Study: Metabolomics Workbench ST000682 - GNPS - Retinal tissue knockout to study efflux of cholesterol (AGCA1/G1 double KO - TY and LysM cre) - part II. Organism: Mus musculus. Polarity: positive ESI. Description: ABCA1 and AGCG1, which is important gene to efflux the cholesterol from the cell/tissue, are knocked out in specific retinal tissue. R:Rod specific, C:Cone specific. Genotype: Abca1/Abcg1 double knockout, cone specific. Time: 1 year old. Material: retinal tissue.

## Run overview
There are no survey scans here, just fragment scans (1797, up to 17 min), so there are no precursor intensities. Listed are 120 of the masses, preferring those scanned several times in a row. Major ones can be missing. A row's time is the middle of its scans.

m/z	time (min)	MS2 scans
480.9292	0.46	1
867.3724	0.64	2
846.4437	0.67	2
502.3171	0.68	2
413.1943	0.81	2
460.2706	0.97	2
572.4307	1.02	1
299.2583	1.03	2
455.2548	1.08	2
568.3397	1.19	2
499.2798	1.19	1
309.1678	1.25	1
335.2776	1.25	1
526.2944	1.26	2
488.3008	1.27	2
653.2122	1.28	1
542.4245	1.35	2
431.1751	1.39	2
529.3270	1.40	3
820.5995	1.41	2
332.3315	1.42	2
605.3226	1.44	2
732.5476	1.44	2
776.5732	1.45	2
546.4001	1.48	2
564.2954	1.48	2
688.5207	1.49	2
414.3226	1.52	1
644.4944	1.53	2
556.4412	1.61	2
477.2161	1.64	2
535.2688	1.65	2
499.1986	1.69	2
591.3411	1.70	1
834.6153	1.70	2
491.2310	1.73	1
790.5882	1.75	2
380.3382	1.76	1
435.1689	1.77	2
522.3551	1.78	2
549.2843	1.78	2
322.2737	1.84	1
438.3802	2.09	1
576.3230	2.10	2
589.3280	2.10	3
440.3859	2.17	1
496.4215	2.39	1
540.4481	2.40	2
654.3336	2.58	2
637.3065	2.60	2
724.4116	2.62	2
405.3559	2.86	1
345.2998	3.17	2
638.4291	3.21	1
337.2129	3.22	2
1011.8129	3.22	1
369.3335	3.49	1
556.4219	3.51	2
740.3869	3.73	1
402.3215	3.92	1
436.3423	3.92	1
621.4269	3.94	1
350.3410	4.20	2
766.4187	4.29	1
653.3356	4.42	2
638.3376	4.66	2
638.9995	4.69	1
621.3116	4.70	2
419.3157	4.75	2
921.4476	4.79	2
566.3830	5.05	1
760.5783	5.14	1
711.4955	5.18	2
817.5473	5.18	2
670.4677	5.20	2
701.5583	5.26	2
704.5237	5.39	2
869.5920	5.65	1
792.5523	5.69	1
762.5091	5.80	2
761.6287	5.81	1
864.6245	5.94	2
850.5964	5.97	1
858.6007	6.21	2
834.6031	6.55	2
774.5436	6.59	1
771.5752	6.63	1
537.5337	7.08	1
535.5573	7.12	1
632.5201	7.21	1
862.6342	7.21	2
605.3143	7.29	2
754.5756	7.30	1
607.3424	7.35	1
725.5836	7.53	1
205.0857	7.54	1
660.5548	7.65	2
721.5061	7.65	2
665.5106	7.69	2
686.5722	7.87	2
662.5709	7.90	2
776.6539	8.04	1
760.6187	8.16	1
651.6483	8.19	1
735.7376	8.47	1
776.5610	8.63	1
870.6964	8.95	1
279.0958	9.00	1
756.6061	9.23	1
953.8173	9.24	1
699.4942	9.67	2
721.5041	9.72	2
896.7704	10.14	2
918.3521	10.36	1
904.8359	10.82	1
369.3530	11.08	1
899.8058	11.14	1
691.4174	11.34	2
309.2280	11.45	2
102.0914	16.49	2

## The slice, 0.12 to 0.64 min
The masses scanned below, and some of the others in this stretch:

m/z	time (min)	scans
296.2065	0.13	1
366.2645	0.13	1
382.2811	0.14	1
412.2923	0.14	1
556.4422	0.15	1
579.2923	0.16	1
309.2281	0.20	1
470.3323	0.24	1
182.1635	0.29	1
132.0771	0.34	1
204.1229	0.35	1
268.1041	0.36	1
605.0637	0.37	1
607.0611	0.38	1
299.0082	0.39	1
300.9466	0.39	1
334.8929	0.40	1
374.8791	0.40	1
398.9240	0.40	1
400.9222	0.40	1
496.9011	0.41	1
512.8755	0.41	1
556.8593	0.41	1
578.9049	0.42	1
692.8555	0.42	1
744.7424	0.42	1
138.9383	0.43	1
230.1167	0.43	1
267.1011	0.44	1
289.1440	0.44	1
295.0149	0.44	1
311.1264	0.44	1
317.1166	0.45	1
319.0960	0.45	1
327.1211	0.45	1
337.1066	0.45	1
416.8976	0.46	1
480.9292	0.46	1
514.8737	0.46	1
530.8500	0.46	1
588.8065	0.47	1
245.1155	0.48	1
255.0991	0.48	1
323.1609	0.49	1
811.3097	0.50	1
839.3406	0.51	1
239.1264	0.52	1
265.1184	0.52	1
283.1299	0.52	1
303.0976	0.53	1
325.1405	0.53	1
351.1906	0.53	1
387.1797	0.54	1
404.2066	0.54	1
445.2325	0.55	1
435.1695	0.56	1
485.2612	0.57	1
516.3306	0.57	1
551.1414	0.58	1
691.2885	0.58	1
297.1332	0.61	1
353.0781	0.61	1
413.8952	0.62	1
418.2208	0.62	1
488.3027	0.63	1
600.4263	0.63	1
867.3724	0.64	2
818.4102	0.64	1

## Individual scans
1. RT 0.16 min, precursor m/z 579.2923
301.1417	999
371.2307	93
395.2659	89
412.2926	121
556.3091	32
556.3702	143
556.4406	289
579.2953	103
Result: Composition C32H44NaO8+; not identified further. This scan alone may not settle the call. Estimated probability 0.95.

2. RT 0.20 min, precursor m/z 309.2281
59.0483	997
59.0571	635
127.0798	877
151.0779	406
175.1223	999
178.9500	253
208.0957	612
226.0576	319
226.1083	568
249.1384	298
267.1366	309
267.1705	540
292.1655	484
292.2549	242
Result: Fragments with one fitting formula: 59.0483 C3H7O+.

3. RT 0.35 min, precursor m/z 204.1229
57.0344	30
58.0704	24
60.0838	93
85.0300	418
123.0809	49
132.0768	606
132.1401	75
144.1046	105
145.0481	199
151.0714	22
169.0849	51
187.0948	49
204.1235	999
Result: Composition C9H18NO4+; not identified further.

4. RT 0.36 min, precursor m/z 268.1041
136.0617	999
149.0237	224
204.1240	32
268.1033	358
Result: Composition C10H14N5O4+; not identified further. Estimated probability 1.00.
Assigned peaks: 136.0617 C5H6N5+ (C5H8O4 lost); 268.1033 precursor

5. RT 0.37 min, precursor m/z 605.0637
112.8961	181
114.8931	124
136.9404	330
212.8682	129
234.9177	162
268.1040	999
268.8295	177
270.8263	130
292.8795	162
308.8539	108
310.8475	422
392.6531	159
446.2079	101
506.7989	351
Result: Likely inorganic or metal-containing ion. Estimated probability 0.65.

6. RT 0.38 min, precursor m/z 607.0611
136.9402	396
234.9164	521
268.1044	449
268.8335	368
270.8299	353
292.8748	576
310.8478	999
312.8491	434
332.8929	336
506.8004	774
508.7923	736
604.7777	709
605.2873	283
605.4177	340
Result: Likely inorganic or metal-containing ion. Estimated probability 0.80.

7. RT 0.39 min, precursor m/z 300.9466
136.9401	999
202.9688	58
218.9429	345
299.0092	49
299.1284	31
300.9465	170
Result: Likely inorganic or metal-containing ion. Estimated probability 0.80.

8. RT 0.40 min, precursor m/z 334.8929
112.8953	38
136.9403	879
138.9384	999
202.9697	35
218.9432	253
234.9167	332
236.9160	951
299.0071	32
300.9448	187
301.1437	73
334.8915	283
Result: Likely inorganic or metal-containing ion. Estimated probability 0.80.

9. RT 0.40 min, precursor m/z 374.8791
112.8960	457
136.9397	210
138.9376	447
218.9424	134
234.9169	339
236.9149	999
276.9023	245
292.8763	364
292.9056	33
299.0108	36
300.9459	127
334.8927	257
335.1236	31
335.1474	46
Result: Likely inorganic or metal-containing ion. Estimated probability 0.65.

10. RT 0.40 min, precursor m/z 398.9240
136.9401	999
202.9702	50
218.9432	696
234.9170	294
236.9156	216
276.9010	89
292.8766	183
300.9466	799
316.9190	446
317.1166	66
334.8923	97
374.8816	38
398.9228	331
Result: Likely inorganic or metal-containing ion. Estimated probability 0.80.

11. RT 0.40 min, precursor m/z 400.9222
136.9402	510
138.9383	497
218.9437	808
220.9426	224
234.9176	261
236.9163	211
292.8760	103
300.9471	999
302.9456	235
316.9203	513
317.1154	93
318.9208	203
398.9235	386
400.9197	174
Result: Likely inorganic or metal-containing ion. Estimated probability 0.80.

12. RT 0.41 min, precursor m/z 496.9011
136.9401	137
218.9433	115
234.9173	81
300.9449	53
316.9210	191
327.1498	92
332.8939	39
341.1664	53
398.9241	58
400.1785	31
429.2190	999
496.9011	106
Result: Likely inorganic or metal-containing ion. Estimated probability 0.80.

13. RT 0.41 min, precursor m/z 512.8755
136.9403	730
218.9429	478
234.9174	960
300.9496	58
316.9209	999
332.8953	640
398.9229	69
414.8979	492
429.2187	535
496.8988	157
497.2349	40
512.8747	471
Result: Likely inorganic or metal-containing ion. Estimated probability 0.80.

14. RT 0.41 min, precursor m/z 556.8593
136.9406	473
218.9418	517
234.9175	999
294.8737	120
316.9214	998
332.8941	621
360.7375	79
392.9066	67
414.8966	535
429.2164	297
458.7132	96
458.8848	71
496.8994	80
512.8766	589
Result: Likely inorganic or metal-containing ion. Estimated probability 0.80.

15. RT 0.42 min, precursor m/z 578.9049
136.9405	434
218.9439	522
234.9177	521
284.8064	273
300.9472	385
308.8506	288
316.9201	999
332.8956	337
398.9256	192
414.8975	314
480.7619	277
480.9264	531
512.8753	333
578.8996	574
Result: Likely inorganic or metal-containing ion. Estimated probability 0.80.

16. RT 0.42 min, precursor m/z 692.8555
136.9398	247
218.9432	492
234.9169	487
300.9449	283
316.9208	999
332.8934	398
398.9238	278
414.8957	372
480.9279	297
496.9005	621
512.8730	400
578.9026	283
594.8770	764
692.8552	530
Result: Likely inorganic or metal-containing ion. Estimated probability 0.80.

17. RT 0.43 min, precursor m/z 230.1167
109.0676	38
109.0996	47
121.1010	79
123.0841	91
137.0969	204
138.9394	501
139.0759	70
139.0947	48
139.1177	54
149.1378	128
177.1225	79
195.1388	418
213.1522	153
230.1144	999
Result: Fragments with one fitting formula: 137.0969 C9H13O+, 121.1010 C9H13+.

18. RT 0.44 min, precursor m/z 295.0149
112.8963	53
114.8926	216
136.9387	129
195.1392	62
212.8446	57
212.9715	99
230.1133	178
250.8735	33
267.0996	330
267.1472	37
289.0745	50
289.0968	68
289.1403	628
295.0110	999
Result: Likely inorganic or metal-containing ion. This scan alone may not settle the call. Estimated probability 0.62.

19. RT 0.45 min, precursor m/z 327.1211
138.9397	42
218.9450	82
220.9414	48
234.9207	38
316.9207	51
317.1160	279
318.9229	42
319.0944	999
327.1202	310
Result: Best ion formula, uncertain: C17H20NaO5+. This scan alone may not settle the call. Some main peaks are unassigned, so the spectrum may be mixed.

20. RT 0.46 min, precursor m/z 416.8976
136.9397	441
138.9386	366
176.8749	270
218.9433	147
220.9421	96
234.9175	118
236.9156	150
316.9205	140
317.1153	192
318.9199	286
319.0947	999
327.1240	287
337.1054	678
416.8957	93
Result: Likely inorganic or metal-containing ion. Estimated probability 0.80.

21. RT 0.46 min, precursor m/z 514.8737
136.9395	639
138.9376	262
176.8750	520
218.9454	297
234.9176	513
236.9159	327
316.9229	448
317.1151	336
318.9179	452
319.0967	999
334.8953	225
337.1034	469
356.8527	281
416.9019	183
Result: Likely inorganic or metal-containing ion. This scan alone may not settle the call. Estimated probability 0.63.

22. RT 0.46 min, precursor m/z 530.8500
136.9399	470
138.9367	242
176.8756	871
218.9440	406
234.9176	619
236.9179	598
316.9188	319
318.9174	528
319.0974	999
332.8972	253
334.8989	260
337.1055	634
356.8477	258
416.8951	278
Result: Likely inorganic or metal-containing ion. Estimated probability 0.65.

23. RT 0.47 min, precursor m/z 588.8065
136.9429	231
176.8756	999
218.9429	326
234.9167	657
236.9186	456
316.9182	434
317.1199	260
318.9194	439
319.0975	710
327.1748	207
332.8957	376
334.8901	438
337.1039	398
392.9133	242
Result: Likely inorganic or metal-containing ion. Estimated probability 0.65.

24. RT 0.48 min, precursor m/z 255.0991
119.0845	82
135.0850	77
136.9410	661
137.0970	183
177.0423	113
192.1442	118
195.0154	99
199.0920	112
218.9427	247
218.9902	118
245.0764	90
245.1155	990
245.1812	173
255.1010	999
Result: Fragments with one fitting formula: 137.0970 C9H13O+.

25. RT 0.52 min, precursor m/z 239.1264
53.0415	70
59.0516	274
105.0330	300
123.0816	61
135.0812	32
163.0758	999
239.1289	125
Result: C13H19O4+; most likely C13H18O4 as [M+H]+. No structure assigned. This scan alone may not settle the call. Estimated probability 0.84.
Candidates for C13H18O4 [M+H]+, with the chance of each: 1-(2-hydroxypropoxy)propan-2-yl benzoate, CC(O)COCC(C)OC(=O)c1ccccc1 (0.14); 1-(1-hydroxypropan-2-yloxy)propan-2-yl benzoate, CC(CO)OCC(C)OC(=O)c1ccccc1 (0.04); none of these (0.82)
Assigned peaks: 105.0330 C7H5O+ (C6H14O3 lost); 163.0758 C10H11O2+ (C3H8O2 lost); 239.1289 precursor

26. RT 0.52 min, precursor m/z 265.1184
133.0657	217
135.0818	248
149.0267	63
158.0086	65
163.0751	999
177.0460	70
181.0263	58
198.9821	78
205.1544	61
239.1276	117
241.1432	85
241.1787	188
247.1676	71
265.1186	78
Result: C13H17N2O4+; most likely C13H16N2O4 as [M+H]+. No structure assigned. Estimated probability 0.79.
Assigned peaks: 133.0657 C9H9O+ (C4H8N2O3 lost); 163.0751 C10H11O2+ (C3H6N2O2 lost); 265.1186 precursor

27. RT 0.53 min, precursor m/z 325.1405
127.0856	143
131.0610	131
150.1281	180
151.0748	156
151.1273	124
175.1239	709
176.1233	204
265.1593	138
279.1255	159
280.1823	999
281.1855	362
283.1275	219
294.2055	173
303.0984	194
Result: Fragments with one fitting formula: 150.1281 C10H16N+.

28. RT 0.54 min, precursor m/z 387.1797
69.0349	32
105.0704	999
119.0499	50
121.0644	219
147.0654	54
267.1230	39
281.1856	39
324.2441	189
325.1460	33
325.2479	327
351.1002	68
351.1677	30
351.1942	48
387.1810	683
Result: C22H27O6+; most likely C22H26O6 as [M+H]+. No structure assigned. Estimated probability 0.75.
Candidates for C22H26O6 [M+H]+, with the chance of each: Cc1ccc(C2OC3COC(c4ccc(C)cc4)OC3C(C(O)CO)O2)cc1 (0.48); Cc1cccc(C2OC3COC(c4cccc(C)c4)OC3C(C(O)CO)O2)c1 (0.04); Cc1ccc(C2OC3COC(c4ccccc4C)OC3C(C(O)CO)O2)cc1 (0.04); none of these (0.44)
Assigned peaks: 105.0704 C8H9+; 119.0499 C8H7O+; 121.0644 C8H9O+; 147.0654 C6H11O4+; 387.1810 precursor

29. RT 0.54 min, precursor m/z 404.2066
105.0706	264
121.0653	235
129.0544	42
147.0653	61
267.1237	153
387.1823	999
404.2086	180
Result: Comes out with scan 28, and together they fit one molecule, C22H26O6, as [M+H]+ there and [M+NH4]+ here. The ion is then C22H30NO6+.
Candidates for C22H26O6 [M+NH4]+, with the chance of each: Cc1ccc(C2OC3COC(c4ccc(C)cc4)OC3C(C(O)CO)O2)cc1 (0.47); Cc1cccc(C2OC3COC(c4cccc(C)c4)OC3C(C(O)CO)O2)c1 (0.06); Cc1ccccc1C1OC2COC(c3ccccc3C)OC2C(C(O)CO)O1 (0.05); Cc1ccc(C2OCC(C3OC(c4ccc(C)cc4)OC3C(O)CO)O2)cc1 (0.04); none of these (0.38)
Assigned peaks: 105.0706 C8H9+; 121.0653 C8H9O+; 129.0544 C6H9O3+; 147.0653 C6H11O4+; 267.1237 C14H19O5+ (C8H11NO lost); 387.1823 C22H27O6+ (NH3 lost); 404.2086 precursor

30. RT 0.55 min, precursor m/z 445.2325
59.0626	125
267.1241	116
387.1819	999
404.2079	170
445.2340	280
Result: Best ion formula, uncertain: C24H33N2O6+. Another ion of the same compound would help confirm this. Estimated probability 0.82.
Assigned peaks: 267.1241 C14H19O5+ (C10H14N2O lost); 387.1819 C22H27O6+ (C2H6N2 lost); 404.2079 C22H30NO6+ (C2H3N lost); 445.2340 precursor

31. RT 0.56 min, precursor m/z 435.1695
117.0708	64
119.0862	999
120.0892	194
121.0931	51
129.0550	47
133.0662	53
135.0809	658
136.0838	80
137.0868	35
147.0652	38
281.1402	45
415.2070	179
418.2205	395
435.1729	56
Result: Fragments with one fitting formula: 135.0809 C9H11O+, 119.0862 C9H11+, 117.0708 C9H9+.

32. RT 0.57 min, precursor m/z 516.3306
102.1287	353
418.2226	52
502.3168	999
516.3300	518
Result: Candidate ion formulas, none certain: C23H51NO9P+, score 0.12.

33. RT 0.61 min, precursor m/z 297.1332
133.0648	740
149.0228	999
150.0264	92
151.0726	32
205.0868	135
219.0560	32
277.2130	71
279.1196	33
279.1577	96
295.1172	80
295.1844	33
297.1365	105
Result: C15H21O6+; most likely C15H20O6 as [M+H]+. No structure assigned. Estimated probability 0.89.
Assigned peaks: 133.0648 C9H9O+ (C6H12O5 lost); 149.0228 C8H5O3+ (C7H16O3 lost); 205.0868 C12H13O3+ (C3H8O3 lost); 297.1365 precursor

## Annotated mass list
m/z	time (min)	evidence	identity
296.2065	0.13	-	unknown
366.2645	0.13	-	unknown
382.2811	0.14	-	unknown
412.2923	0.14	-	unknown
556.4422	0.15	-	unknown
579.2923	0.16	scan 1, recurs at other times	probably C32H44NaO8+ (perhaps background, or a peak's tail)
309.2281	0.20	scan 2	unknown
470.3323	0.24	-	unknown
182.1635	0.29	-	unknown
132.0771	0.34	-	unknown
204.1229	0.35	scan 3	probably C9H18NO4+
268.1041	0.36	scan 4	C10H14N5O4+
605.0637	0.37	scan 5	probably an inorganic or metal-containing ion
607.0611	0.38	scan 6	probably an inorganic or metal-containing ion
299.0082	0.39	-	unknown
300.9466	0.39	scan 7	probably an inorganic or metal-containing ion
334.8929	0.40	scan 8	probably an inorganic or metal-containing ion
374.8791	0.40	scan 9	probably an inorganic or metal-containing ion
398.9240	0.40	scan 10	probably an inorganic or metal-containing ion
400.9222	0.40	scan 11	probably an inorganic or metal-containing ion
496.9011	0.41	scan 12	probably an inorganic or metal-containing ion
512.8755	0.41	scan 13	probably an inorganic or metal-containing ion
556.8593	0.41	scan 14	probably an inorganic or metal-containing ion
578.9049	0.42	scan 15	probably an inorganic or metal-containing ion
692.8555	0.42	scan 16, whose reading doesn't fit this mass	unknown
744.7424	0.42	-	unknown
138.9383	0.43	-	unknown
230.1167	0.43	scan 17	unknown
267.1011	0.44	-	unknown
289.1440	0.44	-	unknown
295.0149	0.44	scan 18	probably an inorganic or metal-containing ion
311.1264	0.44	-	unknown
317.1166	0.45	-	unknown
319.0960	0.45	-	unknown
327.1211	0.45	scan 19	tentatively C17H20NaO5+ (the spectrum may be mixed)
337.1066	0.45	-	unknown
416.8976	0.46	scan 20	probably an inorganic or metal-containing ion
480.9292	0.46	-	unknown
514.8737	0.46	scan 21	probably an inorganic or metal-containing ion
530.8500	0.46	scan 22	probably an inorganic or metal-containing ion
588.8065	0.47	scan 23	probably an inorganic or metal-containing ion
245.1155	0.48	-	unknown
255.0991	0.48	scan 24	unknown
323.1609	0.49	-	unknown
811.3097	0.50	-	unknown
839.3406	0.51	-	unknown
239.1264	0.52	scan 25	probably C13H18O4 [M+H]+
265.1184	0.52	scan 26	probably C13H16N2O4 [M+H]+
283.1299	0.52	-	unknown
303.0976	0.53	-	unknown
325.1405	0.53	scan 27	unknown
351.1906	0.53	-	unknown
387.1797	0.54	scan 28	probably C22H26O6 [M+H]+
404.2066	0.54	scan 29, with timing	probably [M+NH4]+ of the molecule that gives 387.1797 (C22H26O6)
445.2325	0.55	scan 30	tentatively C24H33N2O6+
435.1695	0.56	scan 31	unknown
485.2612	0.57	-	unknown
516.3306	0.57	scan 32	unknown
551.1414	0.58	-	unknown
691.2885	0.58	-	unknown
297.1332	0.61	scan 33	probably C15H20O6 [M+H]+
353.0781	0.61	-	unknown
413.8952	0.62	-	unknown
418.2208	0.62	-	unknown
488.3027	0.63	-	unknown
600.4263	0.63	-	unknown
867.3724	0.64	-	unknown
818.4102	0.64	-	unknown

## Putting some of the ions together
- At 0.54 min, 2 masses probably come from one molecule, C22H26O6: 387.1797 [M+H]+ and 404.2066 [M+NH4]+.